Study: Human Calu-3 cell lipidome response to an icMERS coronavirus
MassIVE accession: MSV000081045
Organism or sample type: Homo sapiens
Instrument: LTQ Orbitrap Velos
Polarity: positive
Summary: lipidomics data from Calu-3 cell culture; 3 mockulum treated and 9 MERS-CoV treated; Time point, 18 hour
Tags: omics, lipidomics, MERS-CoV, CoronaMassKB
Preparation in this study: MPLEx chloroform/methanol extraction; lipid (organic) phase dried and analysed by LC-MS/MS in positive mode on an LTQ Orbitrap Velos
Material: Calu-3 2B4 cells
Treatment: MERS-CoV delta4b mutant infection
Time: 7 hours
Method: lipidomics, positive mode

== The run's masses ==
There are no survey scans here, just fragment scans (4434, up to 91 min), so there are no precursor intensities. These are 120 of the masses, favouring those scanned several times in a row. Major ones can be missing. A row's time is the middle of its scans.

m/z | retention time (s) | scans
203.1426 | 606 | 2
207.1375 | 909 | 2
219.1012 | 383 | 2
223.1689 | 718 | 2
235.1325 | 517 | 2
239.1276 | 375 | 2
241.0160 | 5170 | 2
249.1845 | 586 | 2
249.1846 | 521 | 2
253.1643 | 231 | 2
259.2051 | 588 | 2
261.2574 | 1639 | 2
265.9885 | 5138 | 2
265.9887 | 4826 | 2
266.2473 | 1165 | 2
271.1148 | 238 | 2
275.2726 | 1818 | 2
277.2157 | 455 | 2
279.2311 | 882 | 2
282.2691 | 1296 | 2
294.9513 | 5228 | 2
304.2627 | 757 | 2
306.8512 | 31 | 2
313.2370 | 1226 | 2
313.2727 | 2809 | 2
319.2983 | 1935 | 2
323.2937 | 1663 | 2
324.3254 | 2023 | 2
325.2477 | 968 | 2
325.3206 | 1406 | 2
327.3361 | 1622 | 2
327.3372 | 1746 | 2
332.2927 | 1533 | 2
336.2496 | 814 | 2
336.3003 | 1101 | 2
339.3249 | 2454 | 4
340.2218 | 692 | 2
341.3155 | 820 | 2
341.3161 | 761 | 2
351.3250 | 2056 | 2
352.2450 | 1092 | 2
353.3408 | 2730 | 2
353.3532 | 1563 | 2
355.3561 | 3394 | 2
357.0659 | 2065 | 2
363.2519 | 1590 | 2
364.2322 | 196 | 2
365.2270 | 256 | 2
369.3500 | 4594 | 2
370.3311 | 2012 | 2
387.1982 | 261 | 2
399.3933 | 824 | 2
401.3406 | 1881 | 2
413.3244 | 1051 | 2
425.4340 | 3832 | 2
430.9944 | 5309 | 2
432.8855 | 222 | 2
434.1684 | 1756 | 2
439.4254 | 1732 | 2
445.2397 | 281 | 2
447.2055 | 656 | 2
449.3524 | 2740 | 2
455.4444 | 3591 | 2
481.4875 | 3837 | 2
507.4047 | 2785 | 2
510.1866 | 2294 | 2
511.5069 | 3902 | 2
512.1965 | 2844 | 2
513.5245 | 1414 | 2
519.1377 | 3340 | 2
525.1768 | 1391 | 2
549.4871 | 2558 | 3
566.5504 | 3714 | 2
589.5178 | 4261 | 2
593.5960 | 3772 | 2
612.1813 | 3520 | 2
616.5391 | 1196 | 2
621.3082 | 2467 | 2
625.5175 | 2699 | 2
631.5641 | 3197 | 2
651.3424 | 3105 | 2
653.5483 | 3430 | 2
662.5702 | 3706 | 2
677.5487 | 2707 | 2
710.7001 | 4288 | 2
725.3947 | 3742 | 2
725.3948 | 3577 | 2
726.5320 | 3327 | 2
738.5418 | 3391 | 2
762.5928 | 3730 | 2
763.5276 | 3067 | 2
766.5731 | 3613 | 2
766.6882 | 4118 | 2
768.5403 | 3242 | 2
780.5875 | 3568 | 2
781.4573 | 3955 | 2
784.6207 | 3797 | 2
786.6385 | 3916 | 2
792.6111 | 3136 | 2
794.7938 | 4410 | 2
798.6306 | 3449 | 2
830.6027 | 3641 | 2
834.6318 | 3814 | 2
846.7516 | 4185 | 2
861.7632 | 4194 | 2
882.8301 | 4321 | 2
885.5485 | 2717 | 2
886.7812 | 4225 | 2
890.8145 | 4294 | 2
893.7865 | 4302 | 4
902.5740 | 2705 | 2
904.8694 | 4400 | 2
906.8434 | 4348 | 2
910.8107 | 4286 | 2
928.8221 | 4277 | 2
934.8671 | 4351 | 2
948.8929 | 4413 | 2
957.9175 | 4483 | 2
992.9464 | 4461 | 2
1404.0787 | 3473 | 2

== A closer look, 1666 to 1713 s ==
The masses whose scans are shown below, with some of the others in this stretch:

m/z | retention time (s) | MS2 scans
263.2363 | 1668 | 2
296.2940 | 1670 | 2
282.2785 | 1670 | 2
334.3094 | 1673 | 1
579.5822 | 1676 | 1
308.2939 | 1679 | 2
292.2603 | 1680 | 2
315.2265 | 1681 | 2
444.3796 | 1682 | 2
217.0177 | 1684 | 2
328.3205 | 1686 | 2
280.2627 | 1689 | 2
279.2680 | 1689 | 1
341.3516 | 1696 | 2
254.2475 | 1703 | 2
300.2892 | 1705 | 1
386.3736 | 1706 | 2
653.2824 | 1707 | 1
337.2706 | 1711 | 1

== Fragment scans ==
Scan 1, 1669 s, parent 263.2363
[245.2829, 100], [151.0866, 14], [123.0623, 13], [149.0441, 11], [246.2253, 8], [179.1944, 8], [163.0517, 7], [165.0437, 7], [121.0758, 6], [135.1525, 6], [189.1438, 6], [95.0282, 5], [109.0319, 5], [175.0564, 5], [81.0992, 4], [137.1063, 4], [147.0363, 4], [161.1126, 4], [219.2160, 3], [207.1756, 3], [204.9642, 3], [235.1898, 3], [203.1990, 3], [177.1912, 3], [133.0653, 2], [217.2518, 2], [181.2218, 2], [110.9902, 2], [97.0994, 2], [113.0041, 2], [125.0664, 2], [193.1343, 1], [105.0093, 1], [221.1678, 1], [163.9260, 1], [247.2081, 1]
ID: The ion is C18H31O+. A better scan would help confirm this. Much of the strong signal is not assigned to this ion.

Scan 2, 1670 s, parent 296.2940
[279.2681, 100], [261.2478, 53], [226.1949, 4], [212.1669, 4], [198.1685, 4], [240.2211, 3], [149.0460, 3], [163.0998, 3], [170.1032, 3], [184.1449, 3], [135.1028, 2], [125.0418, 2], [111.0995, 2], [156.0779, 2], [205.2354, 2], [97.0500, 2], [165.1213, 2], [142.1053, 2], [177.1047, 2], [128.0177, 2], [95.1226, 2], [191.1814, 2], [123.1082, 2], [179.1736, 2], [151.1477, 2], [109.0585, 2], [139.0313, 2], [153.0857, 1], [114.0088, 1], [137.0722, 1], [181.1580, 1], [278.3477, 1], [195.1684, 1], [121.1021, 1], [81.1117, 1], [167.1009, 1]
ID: The ion is C19H38NO+. A better scan would help confirm this.
Peak formulas, by exact mass:
  279.2681 = C19H35O+

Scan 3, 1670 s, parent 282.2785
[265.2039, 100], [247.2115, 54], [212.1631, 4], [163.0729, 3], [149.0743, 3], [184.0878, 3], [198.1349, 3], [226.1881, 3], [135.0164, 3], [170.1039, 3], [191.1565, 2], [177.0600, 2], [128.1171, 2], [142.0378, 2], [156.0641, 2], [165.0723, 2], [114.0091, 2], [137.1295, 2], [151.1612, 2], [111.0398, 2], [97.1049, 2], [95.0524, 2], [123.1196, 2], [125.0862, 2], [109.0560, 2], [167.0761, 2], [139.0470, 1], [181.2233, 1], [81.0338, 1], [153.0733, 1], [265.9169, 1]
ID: Tentative composition C18H36NO+. Much of the strong signal is not assigned to this ion.

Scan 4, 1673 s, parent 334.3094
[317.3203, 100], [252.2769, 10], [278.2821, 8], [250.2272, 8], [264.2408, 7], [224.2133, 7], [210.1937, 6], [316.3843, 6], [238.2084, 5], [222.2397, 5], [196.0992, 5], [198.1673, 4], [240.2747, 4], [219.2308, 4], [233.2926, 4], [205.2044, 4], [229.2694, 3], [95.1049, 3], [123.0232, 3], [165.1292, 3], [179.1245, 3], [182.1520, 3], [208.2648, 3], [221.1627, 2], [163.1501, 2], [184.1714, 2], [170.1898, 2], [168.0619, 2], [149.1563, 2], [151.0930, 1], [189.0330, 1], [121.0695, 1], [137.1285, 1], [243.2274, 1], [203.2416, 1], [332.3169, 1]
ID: Tentative composition C22H40NO+. A better scan would help confirm this.

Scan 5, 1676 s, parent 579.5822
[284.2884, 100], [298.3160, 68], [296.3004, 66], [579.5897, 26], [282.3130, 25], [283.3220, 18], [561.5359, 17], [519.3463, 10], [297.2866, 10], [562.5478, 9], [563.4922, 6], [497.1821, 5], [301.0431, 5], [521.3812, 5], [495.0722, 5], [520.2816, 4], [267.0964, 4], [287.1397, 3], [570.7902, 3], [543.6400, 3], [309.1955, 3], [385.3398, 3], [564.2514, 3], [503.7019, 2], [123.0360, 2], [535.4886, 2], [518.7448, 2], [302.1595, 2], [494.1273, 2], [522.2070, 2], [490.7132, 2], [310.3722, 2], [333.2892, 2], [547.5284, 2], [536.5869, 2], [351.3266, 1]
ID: Tentative composition C37H75N2O2+. A better scan would help confirm this. Much of the strong signal is not assigned to this ion.

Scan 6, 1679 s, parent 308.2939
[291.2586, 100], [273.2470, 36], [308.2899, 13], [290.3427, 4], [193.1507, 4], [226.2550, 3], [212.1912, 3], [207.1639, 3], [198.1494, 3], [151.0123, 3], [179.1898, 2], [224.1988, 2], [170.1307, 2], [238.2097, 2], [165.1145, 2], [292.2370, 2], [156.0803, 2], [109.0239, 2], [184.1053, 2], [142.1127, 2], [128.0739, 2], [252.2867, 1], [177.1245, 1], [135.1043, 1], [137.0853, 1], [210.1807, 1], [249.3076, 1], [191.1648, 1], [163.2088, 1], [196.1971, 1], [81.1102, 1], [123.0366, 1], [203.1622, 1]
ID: The ion is C20H38NO+. A better scan would help confirm this. Much of the strong signal is not assigned to this ion.

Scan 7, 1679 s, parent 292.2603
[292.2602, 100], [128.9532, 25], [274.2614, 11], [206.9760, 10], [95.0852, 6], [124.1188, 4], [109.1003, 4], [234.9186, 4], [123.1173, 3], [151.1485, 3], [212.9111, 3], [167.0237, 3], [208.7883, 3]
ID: Not annotated.

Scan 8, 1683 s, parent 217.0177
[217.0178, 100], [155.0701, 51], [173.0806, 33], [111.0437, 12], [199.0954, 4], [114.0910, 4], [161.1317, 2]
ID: By mass alone: 111.0437 C6H7O2+.

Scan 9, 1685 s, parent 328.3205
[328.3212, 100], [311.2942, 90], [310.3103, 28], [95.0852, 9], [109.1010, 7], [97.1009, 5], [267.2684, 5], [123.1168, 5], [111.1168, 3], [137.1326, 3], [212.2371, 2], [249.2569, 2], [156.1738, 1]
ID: [M+H]+ of C20H41NO2; probably NAE 18:0, CCCCCCCCCCCCCCCCCC(=O)NCCO or a near isomer. Class: Organonitrogen compounds.
Peak formulas, by exact mass:
  328.3212 = C20H42NO2+ precursor
  311.2942 = C20H39O2+
  310.3103 = C20H40NO+
  267.2684 = C18H35O+
  123.1168 = C9H15+
  109.1010 = C8H13+
  97.1009 = C7H13+
  95.0852 = C7H11+

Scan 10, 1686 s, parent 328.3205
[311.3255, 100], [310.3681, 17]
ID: The ion is C20H42NO2+. Much of the strong signal is not assigned to this ion.

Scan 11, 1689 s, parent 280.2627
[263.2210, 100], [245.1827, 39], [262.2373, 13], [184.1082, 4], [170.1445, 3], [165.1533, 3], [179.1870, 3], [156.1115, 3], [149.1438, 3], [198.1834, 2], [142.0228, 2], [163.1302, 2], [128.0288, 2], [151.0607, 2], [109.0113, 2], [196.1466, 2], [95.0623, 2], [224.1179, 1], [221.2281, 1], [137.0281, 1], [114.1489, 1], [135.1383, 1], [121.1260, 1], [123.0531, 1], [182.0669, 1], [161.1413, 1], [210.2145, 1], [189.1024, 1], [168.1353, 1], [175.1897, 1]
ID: The ion is C18H34NO+. A better scan would help confirm this. Much of the strong signal is not assigned to this ion.

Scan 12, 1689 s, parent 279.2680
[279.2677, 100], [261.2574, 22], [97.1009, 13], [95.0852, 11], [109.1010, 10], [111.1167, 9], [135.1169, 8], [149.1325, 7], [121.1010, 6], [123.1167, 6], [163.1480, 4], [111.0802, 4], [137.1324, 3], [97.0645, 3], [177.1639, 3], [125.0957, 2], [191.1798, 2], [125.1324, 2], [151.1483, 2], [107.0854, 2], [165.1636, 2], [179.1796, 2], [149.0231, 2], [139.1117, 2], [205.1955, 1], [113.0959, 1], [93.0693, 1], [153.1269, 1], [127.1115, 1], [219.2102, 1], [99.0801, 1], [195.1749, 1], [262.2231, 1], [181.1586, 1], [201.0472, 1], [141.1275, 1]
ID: A weak lead: FA 19:1, C19H36O2, [M+H-H2O]+.
Peak formulas, by exact mass:
  279.2677 = C19H35O+ precursor
  261.2574 = C19H33+
  219.2102 = C16H27+
  205.1955 = C15H25+
  191.1798 = C14H23+
  179.1796 = C13H23+
  177.1639 = C13H21+
  165.1636 = C12H21+
  163.1480 = C12H19+
  153.1269 = C10H17O+
  151.1483 = C11H19+
  149.1325 = C11H17+
  139.1117 = C9H15O+
  137.1324 = C10H17+
  135.1169 = C10H15+
  127.1115 = C8H15O+
  125.1324 = C9H17+
  125.0957 = C8H13O+
  123.1167 = C9H15+
  121.1010 = C9H13+
  113.0959 = C7H13O+
  111.1167 = C8H15+
  111.0802 = C7H11O+
  109.1010 = C8H13+
  107.0854 = C8H11+
  99.0801 = C6H11O+
  97.1009 = C7H13+
  97.0645 = C6H9O+
  95.0852 = C7H11+
  93.0693 = C7H9+

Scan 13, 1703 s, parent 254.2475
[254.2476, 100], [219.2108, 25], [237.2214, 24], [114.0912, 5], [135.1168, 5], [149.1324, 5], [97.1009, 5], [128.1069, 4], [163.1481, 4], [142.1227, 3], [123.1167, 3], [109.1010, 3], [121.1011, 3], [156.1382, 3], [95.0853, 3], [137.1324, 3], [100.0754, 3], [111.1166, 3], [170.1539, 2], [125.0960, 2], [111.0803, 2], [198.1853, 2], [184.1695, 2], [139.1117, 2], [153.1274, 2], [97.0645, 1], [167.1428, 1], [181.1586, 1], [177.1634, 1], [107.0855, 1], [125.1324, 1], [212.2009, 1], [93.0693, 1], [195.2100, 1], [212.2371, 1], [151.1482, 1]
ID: A weak lead: FA 16:1 amide, C16H31NO, [M+H]+.
Peak formulas, by exact mass:
  254.2476 = C16H32NO+ precursor
  237.2214 = C16H29O+
  219.2108 = C16H27+
  198.1853 = C12H24NO+
  184.1695 = C11H22NO+
  181.1586 = C12H21O+
  177.1634 = C13H21+
  170.1539 = C10H20NO+
  167.1428 = C11H19O+
  156.1382 = C9H18NO+
  153.1274 = C10H17O+
  142.1227 = C8H16NO+
  139.1117 = C9H15O+
  137.1324 = C10H17+
  135.1168 = C10H15+
  128.1069 = C7H14NO+
  125.1324 = C9H17+
  125.0960 = C8H13O+
  123.1167 = C9H15+
  121.1011 = C9H13+
  114.0912 = C6H12NO+
  111.1166 = C8H15+
  111.0803 = C7H11O+
  109.1010 = C8H13+
  107.0855 = C8H11+
  100.0754 = C5H10NO+
  97.1009 = C7H13+
  97.0645 = C6H9O+
  95.0853 = C7H11+

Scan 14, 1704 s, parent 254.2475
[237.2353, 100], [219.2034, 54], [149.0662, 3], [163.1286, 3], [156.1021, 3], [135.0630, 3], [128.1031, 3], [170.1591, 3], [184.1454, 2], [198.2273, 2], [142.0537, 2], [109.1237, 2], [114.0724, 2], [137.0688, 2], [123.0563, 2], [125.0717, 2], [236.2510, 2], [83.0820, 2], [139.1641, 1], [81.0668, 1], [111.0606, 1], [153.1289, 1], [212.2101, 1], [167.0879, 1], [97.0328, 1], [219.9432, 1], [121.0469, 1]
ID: The ion is C16H32NO+. A better scan would help confirm this. Much of the strong signal is not assigned to this ion.

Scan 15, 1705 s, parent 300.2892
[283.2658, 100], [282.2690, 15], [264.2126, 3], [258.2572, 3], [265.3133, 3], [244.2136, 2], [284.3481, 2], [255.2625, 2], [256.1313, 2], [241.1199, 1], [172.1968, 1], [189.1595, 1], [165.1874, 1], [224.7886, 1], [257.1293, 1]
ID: The ion is C18H38NO2+.

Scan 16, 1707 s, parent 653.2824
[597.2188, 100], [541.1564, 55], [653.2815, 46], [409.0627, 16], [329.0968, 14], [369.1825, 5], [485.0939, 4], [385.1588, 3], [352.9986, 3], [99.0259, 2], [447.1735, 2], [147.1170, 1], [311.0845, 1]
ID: Mass differences fit C4H8 to 597.2188. Tentative formulas, best first: C36H40F3N2O6+, score 0.36.

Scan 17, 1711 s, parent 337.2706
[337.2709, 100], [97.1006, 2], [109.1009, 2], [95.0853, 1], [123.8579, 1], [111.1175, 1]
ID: Tentative composition C19H38NaO3+. Another ion of the same compound would help confirm this.
Peak formulas, by exact mass:
  337.2709 = C19H38NaO3+ precursor
  111.1175 = C8H15+
  109.1009 = C8H13+
  97.1006 = C7H13+
  95.0853 = C7H11+

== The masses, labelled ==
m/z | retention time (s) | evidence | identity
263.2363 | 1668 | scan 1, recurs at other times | probably C18H31O+ (the spectrum may be mixed) (perhaps background, or a peak's tail)
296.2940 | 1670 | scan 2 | probably C19H38NO+
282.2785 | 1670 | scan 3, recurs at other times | tentatively C18H36NO+ (the spectrum may be mixed) (perhaps background, or a peak's tail)
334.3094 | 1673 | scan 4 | tentatively C22H40NO+
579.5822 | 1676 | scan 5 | tentatively C37H75N2O2+ (the spectrum may be mixed)
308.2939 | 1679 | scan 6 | probably C20H38NO+ (the spectrum may be mixed)
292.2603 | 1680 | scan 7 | no label
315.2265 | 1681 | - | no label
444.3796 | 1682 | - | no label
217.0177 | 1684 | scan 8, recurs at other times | no label (perhaps background, or a peak's tail)
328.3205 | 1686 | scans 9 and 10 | likely NAE 18:0 or an isomer, C20H41NO2 [M+H]+
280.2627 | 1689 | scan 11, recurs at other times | probably C18H34NO+ (the spectrum may be mixed) (perhaps background, or a peak's tail)
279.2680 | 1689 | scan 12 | tentatively FA 19:1, C19H36O2 [M+H-H2O]+
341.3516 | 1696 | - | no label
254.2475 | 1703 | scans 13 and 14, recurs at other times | tentatively FA 16:1 amide, C16H31NO [M+H]+ (perhaps background, or a peak's tail)
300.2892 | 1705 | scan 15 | probably C18H38NO2+
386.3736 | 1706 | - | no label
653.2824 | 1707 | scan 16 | no label
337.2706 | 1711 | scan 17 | tentatively C19H38NaO3+